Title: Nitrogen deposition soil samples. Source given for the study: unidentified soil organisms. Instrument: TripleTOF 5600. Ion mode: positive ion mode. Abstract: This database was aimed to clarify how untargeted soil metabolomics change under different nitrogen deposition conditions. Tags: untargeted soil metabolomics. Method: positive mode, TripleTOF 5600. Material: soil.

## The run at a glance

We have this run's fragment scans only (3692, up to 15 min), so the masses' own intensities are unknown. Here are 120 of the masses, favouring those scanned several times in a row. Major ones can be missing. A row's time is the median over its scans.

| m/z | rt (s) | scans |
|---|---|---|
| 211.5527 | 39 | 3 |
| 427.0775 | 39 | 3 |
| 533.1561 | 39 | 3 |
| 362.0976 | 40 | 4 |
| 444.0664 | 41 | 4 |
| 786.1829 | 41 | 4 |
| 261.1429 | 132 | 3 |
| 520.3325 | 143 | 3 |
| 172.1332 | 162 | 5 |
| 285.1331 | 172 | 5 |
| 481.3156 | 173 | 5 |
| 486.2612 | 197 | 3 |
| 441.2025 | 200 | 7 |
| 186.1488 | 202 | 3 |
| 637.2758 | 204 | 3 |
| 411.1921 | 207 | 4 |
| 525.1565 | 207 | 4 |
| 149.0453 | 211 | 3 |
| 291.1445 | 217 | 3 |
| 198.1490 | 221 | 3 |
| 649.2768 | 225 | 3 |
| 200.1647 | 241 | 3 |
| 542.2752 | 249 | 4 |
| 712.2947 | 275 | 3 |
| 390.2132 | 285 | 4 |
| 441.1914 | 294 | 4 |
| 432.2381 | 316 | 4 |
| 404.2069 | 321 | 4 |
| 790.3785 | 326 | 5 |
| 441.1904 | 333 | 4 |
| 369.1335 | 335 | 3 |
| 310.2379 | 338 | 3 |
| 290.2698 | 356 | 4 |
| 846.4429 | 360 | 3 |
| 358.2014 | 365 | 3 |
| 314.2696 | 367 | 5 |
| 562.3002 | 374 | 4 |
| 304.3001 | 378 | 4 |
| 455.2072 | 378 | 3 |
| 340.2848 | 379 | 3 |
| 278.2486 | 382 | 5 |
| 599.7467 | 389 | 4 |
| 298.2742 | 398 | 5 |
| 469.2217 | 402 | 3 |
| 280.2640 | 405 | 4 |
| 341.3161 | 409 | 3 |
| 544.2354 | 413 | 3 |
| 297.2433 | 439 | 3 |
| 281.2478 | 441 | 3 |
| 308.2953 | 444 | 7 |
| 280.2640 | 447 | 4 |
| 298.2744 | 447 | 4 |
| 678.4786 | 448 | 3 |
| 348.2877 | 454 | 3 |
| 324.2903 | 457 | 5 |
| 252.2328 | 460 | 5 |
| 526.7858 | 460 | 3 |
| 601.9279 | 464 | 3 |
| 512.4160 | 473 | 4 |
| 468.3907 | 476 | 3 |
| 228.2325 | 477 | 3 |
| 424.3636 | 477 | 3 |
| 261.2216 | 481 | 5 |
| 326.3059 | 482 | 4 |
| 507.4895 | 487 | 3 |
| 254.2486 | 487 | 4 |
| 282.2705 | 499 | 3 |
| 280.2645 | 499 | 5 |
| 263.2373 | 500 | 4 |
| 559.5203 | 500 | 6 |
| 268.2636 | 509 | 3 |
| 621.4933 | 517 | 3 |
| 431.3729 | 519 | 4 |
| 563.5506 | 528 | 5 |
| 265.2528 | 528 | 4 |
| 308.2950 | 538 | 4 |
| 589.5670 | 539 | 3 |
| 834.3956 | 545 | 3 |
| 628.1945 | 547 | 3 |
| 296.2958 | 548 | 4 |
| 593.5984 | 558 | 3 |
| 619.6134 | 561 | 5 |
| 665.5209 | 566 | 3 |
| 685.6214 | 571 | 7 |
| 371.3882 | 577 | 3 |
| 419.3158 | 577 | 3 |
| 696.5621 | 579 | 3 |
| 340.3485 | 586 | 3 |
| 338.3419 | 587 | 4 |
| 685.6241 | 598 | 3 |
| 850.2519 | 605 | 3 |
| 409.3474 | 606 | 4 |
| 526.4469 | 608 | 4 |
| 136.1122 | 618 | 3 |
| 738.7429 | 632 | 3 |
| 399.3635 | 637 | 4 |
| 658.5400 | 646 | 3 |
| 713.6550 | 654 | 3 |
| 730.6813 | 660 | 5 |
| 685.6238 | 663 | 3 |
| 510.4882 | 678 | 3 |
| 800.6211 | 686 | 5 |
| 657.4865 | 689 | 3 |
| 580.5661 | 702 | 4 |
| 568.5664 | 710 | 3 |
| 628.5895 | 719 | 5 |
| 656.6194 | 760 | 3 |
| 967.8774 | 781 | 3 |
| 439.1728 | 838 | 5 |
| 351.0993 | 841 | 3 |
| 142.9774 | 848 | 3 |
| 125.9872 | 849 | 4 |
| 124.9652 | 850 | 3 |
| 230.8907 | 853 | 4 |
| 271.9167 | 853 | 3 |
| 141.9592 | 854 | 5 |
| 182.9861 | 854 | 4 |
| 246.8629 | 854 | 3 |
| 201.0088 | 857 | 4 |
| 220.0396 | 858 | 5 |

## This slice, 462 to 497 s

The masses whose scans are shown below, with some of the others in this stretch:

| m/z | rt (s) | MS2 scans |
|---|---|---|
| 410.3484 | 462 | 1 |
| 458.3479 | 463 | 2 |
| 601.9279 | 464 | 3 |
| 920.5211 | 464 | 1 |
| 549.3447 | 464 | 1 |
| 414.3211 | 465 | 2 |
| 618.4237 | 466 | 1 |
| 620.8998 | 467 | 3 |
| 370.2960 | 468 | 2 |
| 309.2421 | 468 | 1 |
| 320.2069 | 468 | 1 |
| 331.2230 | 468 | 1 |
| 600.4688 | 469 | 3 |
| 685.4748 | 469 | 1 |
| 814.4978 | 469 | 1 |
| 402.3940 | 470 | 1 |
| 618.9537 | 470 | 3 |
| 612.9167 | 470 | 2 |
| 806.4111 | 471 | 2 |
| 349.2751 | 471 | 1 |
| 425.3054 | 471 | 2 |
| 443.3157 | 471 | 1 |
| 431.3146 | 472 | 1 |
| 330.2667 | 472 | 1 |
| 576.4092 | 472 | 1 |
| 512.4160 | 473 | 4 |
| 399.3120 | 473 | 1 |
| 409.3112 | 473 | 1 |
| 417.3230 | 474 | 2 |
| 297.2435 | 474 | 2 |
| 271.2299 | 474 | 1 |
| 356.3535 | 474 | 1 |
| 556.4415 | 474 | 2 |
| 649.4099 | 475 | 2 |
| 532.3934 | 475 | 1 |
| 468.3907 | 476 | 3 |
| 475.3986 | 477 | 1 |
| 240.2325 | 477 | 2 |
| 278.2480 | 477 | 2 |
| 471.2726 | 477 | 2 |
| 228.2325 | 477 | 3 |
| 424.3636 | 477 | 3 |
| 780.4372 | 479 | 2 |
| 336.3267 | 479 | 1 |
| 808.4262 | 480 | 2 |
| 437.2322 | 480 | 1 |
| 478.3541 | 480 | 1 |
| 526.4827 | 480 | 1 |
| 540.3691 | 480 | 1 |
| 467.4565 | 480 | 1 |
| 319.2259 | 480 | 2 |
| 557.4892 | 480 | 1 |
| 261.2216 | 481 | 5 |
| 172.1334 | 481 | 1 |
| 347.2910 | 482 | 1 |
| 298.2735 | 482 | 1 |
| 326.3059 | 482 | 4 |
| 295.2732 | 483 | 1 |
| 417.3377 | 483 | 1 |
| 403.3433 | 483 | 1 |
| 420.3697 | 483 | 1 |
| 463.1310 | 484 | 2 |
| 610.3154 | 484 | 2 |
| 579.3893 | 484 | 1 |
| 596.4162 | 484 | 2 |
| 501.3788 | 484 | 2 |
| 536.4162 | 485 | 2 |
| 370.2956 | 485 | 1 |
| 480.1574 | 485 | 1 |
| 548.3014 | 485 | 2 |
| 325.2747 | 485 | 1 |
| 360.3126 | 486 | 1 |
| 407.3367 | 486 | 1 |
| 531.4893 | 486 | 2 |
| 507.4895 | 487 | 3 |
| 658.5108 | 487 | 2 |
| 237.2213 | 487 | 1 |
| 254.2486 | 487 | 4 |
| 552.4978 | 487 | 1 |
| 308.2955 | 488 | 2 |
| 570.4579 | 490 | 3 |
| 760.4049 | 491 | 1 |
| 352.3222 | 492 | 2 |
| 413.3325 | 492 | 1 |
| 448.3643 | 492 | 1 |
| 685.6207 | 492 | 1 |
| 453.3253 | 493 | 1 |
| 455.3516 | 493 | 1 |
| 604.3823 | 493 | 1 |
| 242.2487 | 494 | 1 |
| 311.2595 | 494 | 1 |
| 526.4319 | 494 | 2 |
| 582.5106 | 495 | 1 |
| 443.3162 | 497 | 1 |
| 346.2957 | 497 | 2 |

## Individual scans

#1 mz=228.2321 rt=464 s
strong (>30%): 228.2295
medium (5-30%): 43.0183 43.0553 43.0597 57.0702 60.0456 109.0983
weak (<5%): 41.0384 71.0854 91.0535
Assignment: Fragments with one fitting formula: 71.0854 C5H11+, 60.0456 C2H6NO+, 57.0702 C4H9+, 43.0553 C3H7+, 43.0183 C2H3O+, 41.0384 C3H5+.

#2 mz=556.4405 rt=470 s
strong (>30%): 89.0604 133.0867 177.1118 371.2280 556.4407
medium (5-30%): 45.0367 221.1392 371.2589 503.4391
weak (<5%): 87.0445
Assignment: [M+NH4]+ of C28H58O9; probably Octaethylene glycol monododecyl ether, CCCCCCCCCCCCOCCOCCOCCOCCOCCOCCOCCOCCO or a near isomer. Class: Organooxygen compounds.
Peak assignments: 87.0445 C4H7O2+; 89.0604 C4H9O2+; 133.0867 C6H13O3+; 177.1118 C8H17O4+; 221.1392 C10H21O5+; 371.2280 C16H35O9+ loss of C12H27N; 556.4407 C28H62NO9+ precursor

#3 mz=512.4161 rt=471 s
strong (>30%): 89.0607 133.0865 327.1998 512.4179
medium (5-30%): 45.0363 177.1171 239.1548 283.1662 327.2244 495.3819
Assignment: Ion C26H58NO8+, likely [M+NH4]+ of C26H54O8; structure open. Class: Organooxygen compounds.
Peak assignments: 89.0607 C4H9O2+; 133.0865 C6H13O3+; 327.1998 C14H31O8+ loss of C12H27N; 512.4179 C26H58NO8+ precursor

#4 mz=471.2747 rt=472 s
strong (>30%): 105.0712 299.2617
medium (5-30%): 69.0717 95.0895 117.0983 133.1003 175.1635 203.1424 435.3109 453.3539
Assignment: Likely the lipid LPG 15:0 (C21H43O9P, [M+H]+). This scan alone may not settle the call.
Peak assignments: 105.0712 C8H9+; 133.1003 C10H13+; 203.1424 C14H19O+; 299.2617 C18H35O3+ loss of C3H9O6P

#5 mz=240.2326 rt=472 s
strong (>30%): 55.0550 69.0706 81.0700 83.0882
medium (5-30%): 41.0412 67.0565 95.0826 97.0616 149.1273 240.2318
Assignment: Tentative composition C15H30NO+.

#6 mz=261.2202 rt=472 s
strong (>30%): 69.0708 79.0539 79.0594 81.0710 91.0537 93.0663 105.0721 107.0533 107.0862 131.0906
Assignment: Tentative composition C18H29O+. This scan alone may not settle the call.
Peak assignments: 69.0708 C5H9+ loss of C13H20O; 79.0539 C6H7+ loss of C12H22O; 81.0710 C6H9+ loss of C12H20O; 91.0537 C7H7+ loss of C11H22O; 107.0862 C8H11+ loss of C10H18O

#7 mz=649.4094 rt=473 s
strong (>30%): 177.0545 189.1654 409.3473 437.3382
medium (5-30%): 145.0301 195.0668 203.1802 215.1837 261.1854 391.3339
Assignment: Ion C40H57O7+, likely [M+H]+ of C40H56O7; structure open. Class: Prenol lipids.
Peak assignments: 145.0301 C9H5O2+; 177.0545 C10H9O3+; 189.1654 C14H21+; 195.0668 C10H11O4+; 203.1802 C15H23+; 261.1854 C17H25O2+; 391.3339 C29H43+; 409.3473 C29H45O+

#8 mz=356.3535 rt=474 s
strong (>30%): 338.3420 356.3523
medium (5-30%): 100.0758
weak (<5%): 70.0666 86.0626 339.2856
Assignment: Ion C22H46NO2+, likely [M+H]+ of C22H45NO2; structure open.
Peak assignments: 100.0758 C5H10NO+; 338.3420 C22H44NO+ loss of H2O; 356.3523 C22H46NO2+ precursor

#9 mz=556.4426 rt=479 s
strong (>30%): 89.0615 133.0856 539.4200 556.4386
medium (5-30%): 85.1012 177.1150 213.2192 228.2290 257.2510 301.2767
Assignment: The ion is C28H62NO9+.
Peak assignments: 85.1012 C6H13+; 89.0615 C4H9O2+; 133.0856 C6H13O3+; 301.2767 C18H37O3+; 539.4200 C28H59O9+ loss of NH3; 556.4386 C28H62NO9+ precursor

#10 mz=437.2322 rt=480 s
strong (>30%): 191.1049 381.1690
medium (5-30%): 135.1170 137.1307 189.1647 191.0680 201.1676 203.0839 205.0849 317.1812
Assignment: Precursor loses C4H8 to 381.1690.

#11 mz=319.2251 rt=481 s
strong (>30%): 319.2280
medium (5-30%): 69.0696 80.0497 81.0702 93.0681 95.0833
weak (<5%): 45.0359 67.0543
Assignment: The ion is C18H32NaO3+. This ion alone may not settle the call.
Peak assignments: 67.0543 C5H7+; 69.0696 C5H9+; 81.0702 C6H9+; 319.2280 C18H32NaO3+ precursor

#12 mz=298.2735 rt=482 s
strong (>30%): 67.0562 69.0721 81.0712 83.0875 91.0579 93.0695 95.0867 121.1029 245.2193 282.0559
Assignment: The ion is C18H36NO2+.

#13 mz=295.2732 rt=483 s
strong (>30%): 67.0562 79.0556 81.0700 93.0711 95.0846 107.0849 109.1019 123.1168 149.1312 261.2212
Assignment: Tentative composition C18H35N2O+. This ion alone may not settle the call.
Peak assignments: 79.0556 C6H7+; 81.0700 C6H9+; 93.0711 C7H9+; 95.0846 C7H11+; 107.0849 C8H11+ loss of C10H24N2O; 109.1019 C8H13+ loss of C10H22N2O; 123.1168 C9H15+ loss of C9H20N2O

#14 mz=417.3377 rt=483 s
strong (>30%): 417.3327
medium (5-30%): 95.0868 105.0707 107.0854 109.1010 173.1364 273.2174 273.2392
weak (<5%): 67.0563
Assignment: Fragments with one fitting formula: 105.0707 C8H9+, 95.0868 C7H11+.

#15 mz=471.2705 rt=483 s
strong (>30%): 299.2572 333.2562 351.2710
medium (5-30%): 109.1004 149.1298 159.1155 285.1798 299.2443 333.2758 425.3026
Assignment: Tentative composition C21H44O9P+. This scan alone may not settle the call.

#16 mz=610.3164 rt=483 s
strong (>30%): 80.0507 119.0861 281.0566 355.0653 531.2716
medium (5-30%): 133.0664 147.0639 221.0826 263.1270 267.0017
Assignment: Fragments with one fitting formula: 119.0861 C9H11+, 80.0507 C5H6N+.

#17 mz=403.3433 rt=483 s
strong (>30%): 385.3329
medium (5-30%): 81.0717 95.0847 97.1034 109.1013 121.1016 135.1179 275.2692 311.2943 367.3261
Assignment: Tentative composition C23H47O5+.
Chance of each structure for C23H46O5 [M+H]+: [3-hydroxy-2,2-bis(hydroxymethyl)propyl] octadecanoate, CCCCCCCCCCCCCCCCCC(=O)OCC(CO)(CO)CO (0.08); not listed (0.92)
Peak assignments: 95.0847 C7H11+; 109.1013 C8H13+; 121.1016 C9H13+; 135.1179 C10H15+; 311.2943 C20H39O2+ loss of C3H8O3; 385.3329 C23H45O4+ loss of H2O

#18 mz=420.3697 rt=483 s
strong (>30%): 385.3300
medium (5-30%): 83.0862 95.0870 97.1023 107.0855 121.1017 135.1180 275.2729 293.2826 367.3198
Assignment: A weak lead: MG 20:0;O, C23H46O5, [M+NH4]+.
Peak assignments: 83.0862 C6H11+; 95.0870 C7H11+; 97.1023 C7H13+; 107.0855 C8H11+; 121.1017 C9H13+; 135.1180 C10H15+; 275.2729 C20H35+; 293.2826 C20H37O+; 367.3198 C23H43O3+ loss of 2 H2O + NH3; 385.3300 C23H45O4+ loss of H2O + NH3

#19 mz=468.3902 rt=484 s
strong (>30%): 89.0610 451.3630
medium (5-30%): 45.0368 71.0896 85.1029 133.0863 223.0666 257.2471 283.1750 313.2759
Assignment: Tentatively Hexaethylene glycol monododecyl ether, CCCCCCCCCCCCOCCOCCOCCOCCOCCOCCO or a related isomer (C24H50O7, [M+NH4]+). Class: Organooxygen compounds.
Peak assignments: 85.1029 C6H13+; 257.2471 C16H33O2+; 283.1750 C12H27O7+ loss of C12H27N; 451.3630 C24H51O7+ loss of NH3

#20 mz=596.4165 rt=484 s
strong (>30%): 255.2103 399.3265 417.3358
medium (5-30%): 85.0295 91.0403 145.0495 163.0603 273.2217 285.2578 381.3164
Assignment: [M+NH4]+ of C33H54O8; probably Timosaponin a1, CC1CCC2(OC1)OC1CC3C4CCC5CC(OC6OC(CO)C(O)C(O)C6O)CCC5(C)C4CCC3(C)C1C2C or a near isomer.
Chance of each structure for C33H54O8 [M+NH4]+: Timosaponin a1, CC1CCC2(OC1)OC1CC3C4CCC5CC(OC6OC(CO)C(O)C(O)C6O)CCC5(C)C4CCC3(C)C1C2C (0.44); not listed (0.56)
Peak assignments: 85.0295 C4H5O2+; 91.0403 C3H7O3+; 145.0495 C6H9O4+; 163.0603 C6H11O5+; 255.2103 C19H27+; 273.2217 C19H29O+; 285.2578 C21H33+; 399.3265 C27H43O2+ loss of C6H15NO6; 417.3358 C27H45O3+ loss of C6H13NO5

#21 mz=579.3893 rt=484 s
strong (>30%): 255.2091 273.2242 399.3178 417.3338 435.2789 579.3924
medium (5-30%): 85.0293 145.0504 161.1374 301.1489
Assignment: Elutes with scan 20, and together they fit one molecule, C33H54O8, as [M+NH4]+ there and [M+H]+ here. [M+H]+ of C33H54O8; probably Timosaponin a1, CC1CCC2(OC1)OC1CC3C4CCC5CC(OC6OC(CO)C(O)C(O)C6O)CCC5(C)C4CCC3(C)C1C2C or a near isomer.
Chance of each structure for C33H54O8 [M+H]+: Timosaponin a1, CC1CCC2(OC1)OC1CC3C4CCC5CC(OC6OC(CO)C(O)C(O)C6O)CCC5(C)C4CCC3(C)C1C2C (0.22); CC1CCC2(OC1)OC1CC3C4CCC5CC(OC(O)C(O)=C(O)C(O)CCO)CCC5(C)C4CCC3(C)C1C2C (0.04); not listed (0.74)
Peak assignments: 85.0293 C4H5O2+; 145.0504 C6H9O4+; 255.2091 C19H27+; 273.2242 C19H29O+; 417.3338 C27H45O3+ loss of C6H10O5; 435.2789 C25H39O6+ loss of C8H16O2; 579.3924 C33H55O8+ precursor

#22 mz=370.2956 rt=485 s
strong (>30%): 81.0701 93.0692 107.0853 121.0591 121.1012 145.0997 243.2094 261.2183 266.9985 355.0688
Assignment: Tentative composition C21H40NO4+. This ion alone may not settle the call. Much of the strong signal is not assigned to this ion.

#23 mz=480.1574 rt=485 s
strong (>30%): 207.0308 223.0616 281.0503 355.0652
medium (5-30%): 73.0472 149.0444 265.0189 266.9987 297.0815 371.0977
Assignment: Likely siloxane background ion.

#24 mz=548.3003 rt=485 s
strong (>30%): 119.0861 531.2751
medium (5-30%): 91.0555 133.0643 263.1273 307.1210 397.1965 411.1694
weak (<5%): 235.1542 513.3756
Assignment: Ion C33H42NO6+, likely [M+NH4]+ of C33H38O6; structure open.
Peak assignments: 91.0555 C7H7+; 119.0861 C9H11+; 133.0643 C9H9O+; 235.1542 C11H23O5+; 263.1273 C15H19O4+; 531.2751 C33H39O6+ loss of NH3

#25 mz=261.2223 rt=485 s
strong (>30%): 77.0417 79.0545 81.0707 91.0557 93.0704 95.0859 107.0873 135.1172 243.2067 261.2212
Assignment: The ion is C18H29O+.
Peak assignments: 79.0545 C6H7+ loss of C12H22O; 81.0707 C6H9+ loss of C12H20O; 91.0557 C7H7+ loss of C11H22O; 93.0704 C7H9+ loss of C11H20O; 95.0859 C7H11+ loss of C11H18O; 107.0873 C8H11+ loss of C10H18O; 135.1172 C10H15+ loss of C8H14O; 261.2212 C18H29O+ precursor

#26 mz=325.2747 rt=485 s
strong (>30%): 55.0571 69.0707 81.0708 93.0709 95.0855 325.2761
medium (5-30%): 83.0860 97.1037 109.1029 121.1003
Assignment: The ion is C20H37O3+.
Peak assignments: 69.0707 C5H9+; 81.0708 C6H9+; 83.0860 C6H11+; 93.0709 C7H9+; 95.0855 C7H11+; 109.1029 C8H13+; 121.1003 C9H13+; 325.2761 C20H37O3+ precursor

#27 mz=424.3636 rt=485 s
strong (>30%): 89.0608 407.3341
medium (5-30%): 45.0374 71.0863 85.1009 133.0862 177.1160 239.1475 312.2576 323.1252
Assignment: [M+NH4]+ of C22H46O6; probably Laureth-5, CCCCCCCCCCCCOCCOCCOCCOCCOCCO or a near isomer. Class: Organooxygen compounds.
Peak assignments: 71.0863 C5H11+; 85.1009 C6H13+; 239.1475 C10H23O6+ loss of C12H27N; 407.3341 C22H47O6+ loss of NH3

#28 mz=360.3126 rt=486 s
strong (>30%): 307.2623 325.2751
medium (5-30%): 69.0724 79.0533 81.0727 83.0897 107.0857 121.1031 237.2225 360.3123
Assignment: Precursor loses H2O + NH3 to 325.2751. Formula candidates: C20H42NO4+, score 0.56. If C20H42NO4+: peaks explained: 325.2751 C20H37O3+, 307.2623 C20H35O2+, 107.0857 C8H11+, 79.0533 C6H7+.

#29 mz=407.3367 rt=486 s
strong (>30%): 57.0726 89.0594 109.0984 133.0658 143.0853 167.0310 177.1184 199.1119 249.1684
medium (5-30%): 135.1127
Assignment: Tentative composition C22H47O6+. This ion alone may not settle the call.

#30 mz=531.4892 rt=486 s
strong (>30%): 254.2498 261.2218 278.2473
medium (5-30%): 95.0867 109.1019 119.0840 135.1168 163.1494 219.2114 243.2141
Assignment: Formula candidates: C34H63N2O2+, score 0.67. If right, neutral C34H62N2O2, [M+H]+. If C34H63N2O2+: fragment formulas: 278.2473 C18H32NO+, 261.2218 C18H29O+, 254.2498 C16H32NO+, 219.2114 C16H27+, 163.1494 C12H19+, 135.1168 C10H15+, 109.1019 C8H13+, 95.0867 C7H11+.

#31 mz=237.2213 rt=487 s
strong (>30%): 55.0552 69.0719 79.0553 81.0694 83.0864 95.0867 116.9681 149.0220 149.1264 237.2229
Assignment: The ion is C16H29O+.
Peak assignments: 55.0552 C4H7+ loss of C12H22O; 79.0553 C6H7+ loss of C10H22O; 81.0694 C6H9+ loss of C10H20O; 83.0864 C6H11+ loss of C10H18O; 95.0867 C7H11+ loss of C9H18O; 237.2229 C16H29O+ precursor

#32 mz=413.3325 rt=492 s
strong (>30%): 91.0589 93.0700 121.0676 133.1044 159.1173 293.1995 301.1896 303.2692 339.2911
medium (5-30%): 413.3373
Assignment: Fragments with one fitting formula: 159.1173 C12H15+.

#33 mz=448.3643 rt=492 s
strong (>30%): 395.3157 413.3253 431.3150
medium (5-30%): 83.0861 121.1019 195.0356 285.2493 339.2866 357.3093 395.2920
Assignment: Ion C24H50NO6+, likely [M+NH4]+ of C24H46O6; structure open.
Peak assignments: 83.0861 C6H11+; 121.1019 C9H13+; 395.3157 C24H43O4+ loss of 2 H2O + NH3; 413.3253 C24H45O5+ loss of H2O + NH3

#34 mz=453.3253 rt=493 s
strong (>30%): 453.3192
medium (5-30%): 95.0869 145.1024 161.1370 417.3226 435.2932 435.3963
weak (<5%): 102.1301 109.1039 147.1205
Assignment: Fragments with one fitting formula: 145.1024 C11H13+, 95.0869 C7H11+.

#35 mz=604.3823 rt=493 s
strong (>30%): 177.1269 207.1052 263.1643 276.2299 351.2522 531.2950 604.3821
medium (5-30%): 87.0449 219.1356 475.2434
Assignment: Tentative composition C34H54NO8+. Class: Benzene and substituted derivatives.
Peak assignments: 87.0449 C4H7O2+; 177.1269 C12H17O+; 263.1643 C16H23O3+; 351.2522 C21H35O4+; 531.2950 C30H43O8+ loss of C4H11N; 604.3821 C34H54NO8+ precursor

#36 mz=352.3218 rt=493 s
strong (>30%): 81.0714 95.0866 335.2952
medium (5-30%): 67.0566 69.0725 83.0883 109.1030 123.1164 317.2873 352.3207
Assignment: Ion C22H42NO2+, likely [M+NH4]+ of C22H38O2; structure open.
Peak assignments: 81.0714 C6H9+; 95.0866 C7H11+; 109.1030 C8H13+; 123.1164 C9H15+; 317.2873 C22H37O+ loss of H2O + NH3; 335.2952 C22H39O2+ loss of NH3; 352.3207 C22H42NO2+ precursor

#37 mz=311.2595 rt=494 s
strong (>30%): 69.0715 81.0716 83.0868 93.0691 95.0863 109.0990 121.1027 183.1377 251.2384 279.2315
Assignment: The ion is C19H35O3+.
Peak assignments: 69.0715 C5H9+; 81.0716 C6H9+; 83.0868 C6H11+; 93.0691 C7H9+; 95.0863 C7H11+; 121.1027 C9H13+ loss of C10H22O3; 183.1377 C11H19O2+ loss of C8H16O; 251.2384 C17H31O+ loss of C2H4O2; 279.2315 C18H31O2+ loss of CH4O

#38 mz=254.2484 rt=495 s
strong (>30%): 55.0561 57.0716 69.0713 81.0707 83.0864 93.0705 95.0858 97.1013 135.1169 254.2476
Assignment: The ion is C16H32NO+.
Peak assignments: 57.0716 C4H9+ loss of C12H23NO; 69.0713 C5H9+ loss of C11H23NO; 81.0707 C6H9+ loss of C10H23NO; 83.0864 C6H11+ loss of C10H21NO; 93.0705 C7H9+; 95.0858 C7H11+ loss of C9H21NO; 97.1013 C7H13+ loss of C9H19NO; 135.1169 C10H15+; 254.2476 C16H32NO+ precursor

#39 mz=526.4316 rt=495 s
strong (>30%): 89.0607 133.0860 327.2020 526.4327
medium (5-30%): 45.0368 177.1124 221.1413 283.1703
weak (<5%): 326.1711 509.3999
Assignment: Ion C27H60NO8+, likely [M+NH4]+ of C27H56O8; structure open. Class: Organooxygen compounds.
Peak assignments: 327.2020 C14H31O8+ loss of C13H29N; 526.4327 C27H60NO8+ precursor

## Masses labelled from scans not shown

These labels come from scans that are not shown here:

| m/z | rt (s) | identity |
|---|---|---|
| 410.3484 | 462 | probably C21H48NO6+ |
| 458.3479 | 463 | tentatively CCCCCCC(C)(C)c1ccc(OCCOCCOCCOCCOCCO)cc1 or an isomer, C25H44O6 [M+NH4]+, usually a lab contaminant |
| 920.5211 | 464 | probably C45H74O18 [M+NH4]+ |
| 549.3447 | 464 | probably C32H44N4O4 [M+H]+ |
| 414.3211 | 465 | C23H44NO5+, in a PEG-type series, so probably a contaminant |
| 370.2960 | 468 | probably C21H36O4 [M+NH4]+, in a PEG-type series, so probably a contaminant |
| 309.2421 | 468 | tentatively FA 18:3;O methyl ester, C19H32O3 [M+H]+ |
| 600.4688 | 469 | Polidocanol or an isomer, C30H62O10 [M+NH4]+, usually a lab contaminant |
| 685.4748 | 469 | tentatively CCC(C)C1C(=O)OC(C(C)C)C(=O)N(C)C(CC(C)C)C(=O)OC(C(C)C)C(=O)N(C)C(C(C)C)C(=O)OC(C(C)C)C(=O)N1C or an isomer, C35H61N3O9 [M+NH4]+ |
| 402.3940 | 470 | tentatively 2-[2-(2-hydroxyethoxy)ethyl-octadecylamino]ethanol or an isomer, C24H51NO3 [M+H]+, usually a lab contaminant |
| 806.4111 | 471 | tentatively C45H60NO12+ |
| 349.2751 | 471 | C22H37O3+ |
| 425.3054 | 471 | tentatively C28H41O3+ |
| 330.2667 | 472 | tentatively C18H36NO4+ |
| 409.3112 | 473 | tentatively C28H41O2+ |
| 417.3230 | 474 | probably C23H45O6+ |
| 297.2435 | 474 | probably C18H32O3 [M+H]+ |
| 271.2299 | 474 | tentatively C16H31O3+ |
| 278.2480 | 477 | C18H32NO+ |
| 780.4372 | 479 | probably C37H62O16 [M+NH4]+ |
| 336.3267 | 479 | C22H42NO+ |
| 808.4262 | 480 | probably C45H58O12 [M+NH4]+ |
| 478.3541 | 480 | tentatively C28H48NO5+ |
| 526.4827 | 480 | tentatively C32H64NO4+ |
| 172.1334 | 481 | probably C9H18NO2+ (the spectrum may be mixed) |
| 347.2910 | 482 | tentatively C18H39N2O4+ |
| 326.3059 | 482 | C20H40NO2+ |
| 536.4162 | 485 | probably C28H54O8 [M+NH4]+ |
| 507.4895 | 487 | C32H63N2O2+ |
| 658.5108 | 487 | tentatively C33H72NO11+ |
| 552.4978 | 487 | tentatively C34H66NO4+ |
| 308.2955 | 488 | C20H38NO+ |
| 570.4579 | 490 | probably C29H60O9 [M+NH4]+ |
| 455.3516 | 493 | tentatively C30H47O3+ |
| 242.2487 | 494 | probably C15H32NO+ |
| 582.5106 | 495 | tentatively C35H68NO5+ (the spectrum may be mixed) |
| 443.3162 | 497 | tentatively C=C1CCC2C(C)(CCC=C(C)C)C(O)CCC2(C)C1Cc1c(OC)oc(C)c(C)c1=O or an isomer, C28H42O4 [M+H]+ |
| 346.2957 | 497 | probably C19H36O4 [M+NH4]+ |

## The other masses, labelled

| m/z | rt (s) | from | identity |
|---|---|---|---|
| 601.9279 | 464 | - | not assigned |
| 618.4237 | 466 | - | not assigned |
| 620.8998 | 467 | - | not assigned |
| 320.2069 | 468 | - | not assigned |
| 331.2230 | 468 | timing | probably [M+Na]+ of the molecule that gives 309.2421 (tentatively FA 18:3;O methyl ester) |
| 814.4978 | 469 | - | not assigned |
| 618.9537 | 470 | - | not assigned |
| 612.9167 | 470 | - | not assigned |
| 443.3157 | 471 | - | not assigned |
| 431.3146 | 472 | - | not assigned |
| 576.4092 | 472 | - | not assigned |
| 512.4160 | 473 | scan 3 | probably C26H54O8 [M+NH4]+, in a PEG-type series, so probably a contaminant |
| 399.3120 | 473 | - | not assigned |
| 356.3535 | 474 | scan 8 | probably C22H45NO2 [M+H]+ |
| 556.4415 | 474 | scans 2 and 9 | likely Octaethylene glycol monododecyl ether or an isomer, C28H58O9 [M+NH4]+, usually a lab contaminant |
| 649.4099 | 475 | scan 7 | probably C40H56O7 [M+H]+ |
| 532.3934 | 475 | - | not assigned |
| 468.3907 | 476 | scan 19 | tentatively Hexaethylene glycol monododecyl ether or an isomer, C24H50O7 [M+NH4]+, usually a lab contaminant |
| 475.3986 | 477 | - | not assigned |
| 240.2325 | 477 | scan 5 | tentatively C15H30NO+ |
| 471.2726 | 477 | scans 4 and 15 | likely LPG 15:0, C21H43O9P [M+H]+ |
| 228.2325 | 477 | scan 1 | not assigned |
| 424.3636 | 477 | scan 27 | likely Laureth-5 or an isomer, C22H46O6 [M+NH4]+, usually a lab contaminant |
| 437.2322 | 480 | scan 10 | not assigned |
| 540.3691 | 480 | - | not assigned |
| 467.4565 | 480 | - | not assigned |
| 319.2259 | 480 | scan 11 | probably C18H32NaO3+ |
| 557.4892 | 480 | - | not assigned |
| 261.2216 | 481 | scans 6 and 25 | tentatively C18H29O+ |
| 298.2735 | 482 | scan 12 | probably C18H36NO2+ |
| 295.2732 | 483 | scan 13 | tentatively C18H35N2O+ |
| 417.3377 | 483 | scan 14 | not assigned |
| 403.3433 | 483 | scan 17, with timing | probably [M+H]+ of the molecule that gives 420.3697 (tentatively MG 20:0;O) |
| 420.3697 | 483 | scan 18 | tentatively MG 20:0;O, C23H46O5 [M+NH4]+ |
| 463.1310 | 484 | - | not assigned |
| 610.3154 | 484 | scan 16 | not assigned |
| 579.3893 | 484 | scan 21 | likely Timosaponin a1 or an isomer, C33H54O8 [M+H]+ |
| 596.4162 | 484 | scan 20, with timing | probably [M+NH4]+ of the molecule that gives 579.3893 (likely Timosaponin a1 or an isomer) |
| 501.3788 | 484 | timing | probably [M+H-H2O]+ of the molecule that gives 536.4162 (C28H54O8) |
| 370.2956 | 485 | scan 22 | tentatively C21H40NO4+ (the spectrum may be mixed) |
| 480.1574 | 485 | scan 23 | probably a siloxane background ion |
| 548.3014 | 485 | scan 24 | probably C33H38O6 [M+NH4]+ |
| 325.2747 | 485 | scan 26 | C20H37O3+ |
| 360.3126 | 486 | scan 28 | not assigned |
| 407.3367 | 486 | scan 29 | tentatively C22H47O6+ |
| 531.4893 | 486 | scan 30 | not assigned |
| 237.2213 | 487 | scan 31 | C16H29O+ |
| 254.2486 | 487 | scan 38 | C16H32NO+ |
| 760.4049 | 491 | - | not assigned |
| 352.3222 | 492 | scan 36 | probably C22H38O2 [M+NH4]+ |
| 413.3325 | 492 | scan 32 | not assigned |
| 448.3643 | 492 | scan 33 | probably C24H46O6 [M+NH4]+ |
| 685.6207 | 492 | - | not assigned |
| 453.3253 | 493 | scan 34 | not assigned |
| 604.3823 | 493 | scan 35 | tentatively C34H54NO8+ |
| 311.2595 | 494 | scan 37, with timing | probably [M+H-H2O]+ of the molecule that gives 346.2957 (C19H36O4) |
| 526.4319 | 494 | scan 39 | probably C27H56O8 [M+NH4]+ |

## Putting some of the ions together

- At 468 s, 2 masses probably come from one molecule, tentatively FA 18:3;O methyl ester (C19H32O3): 309.2421 [M+H]+ and 331.2230 [M+Na]+.
- At 483 s, 2 masses probably come from one molecule, tentatively MG 20:0;O (C23H46O5): 420.3697 [M+NH4]+ and 403.3433 [M+H]+.
- At 484 s, 2 masses probably come from one molecule, likely Timosaponin a1 or an isomer (C33H54O8): 579.3893 [M+H]+ and 596.4162 [M+NH4]+.
- At 485 s, 2 masses probably come from one molecule, C28H54O8: 536.4162 [M+NH4]+ and 501.3788 [M+H-H2O]+.
- At 497 s, 2 masses probably come from one molecule, C19H36O4: 346.2957 [M+NH4]+ and 311.2595 [M+H-H2O]+.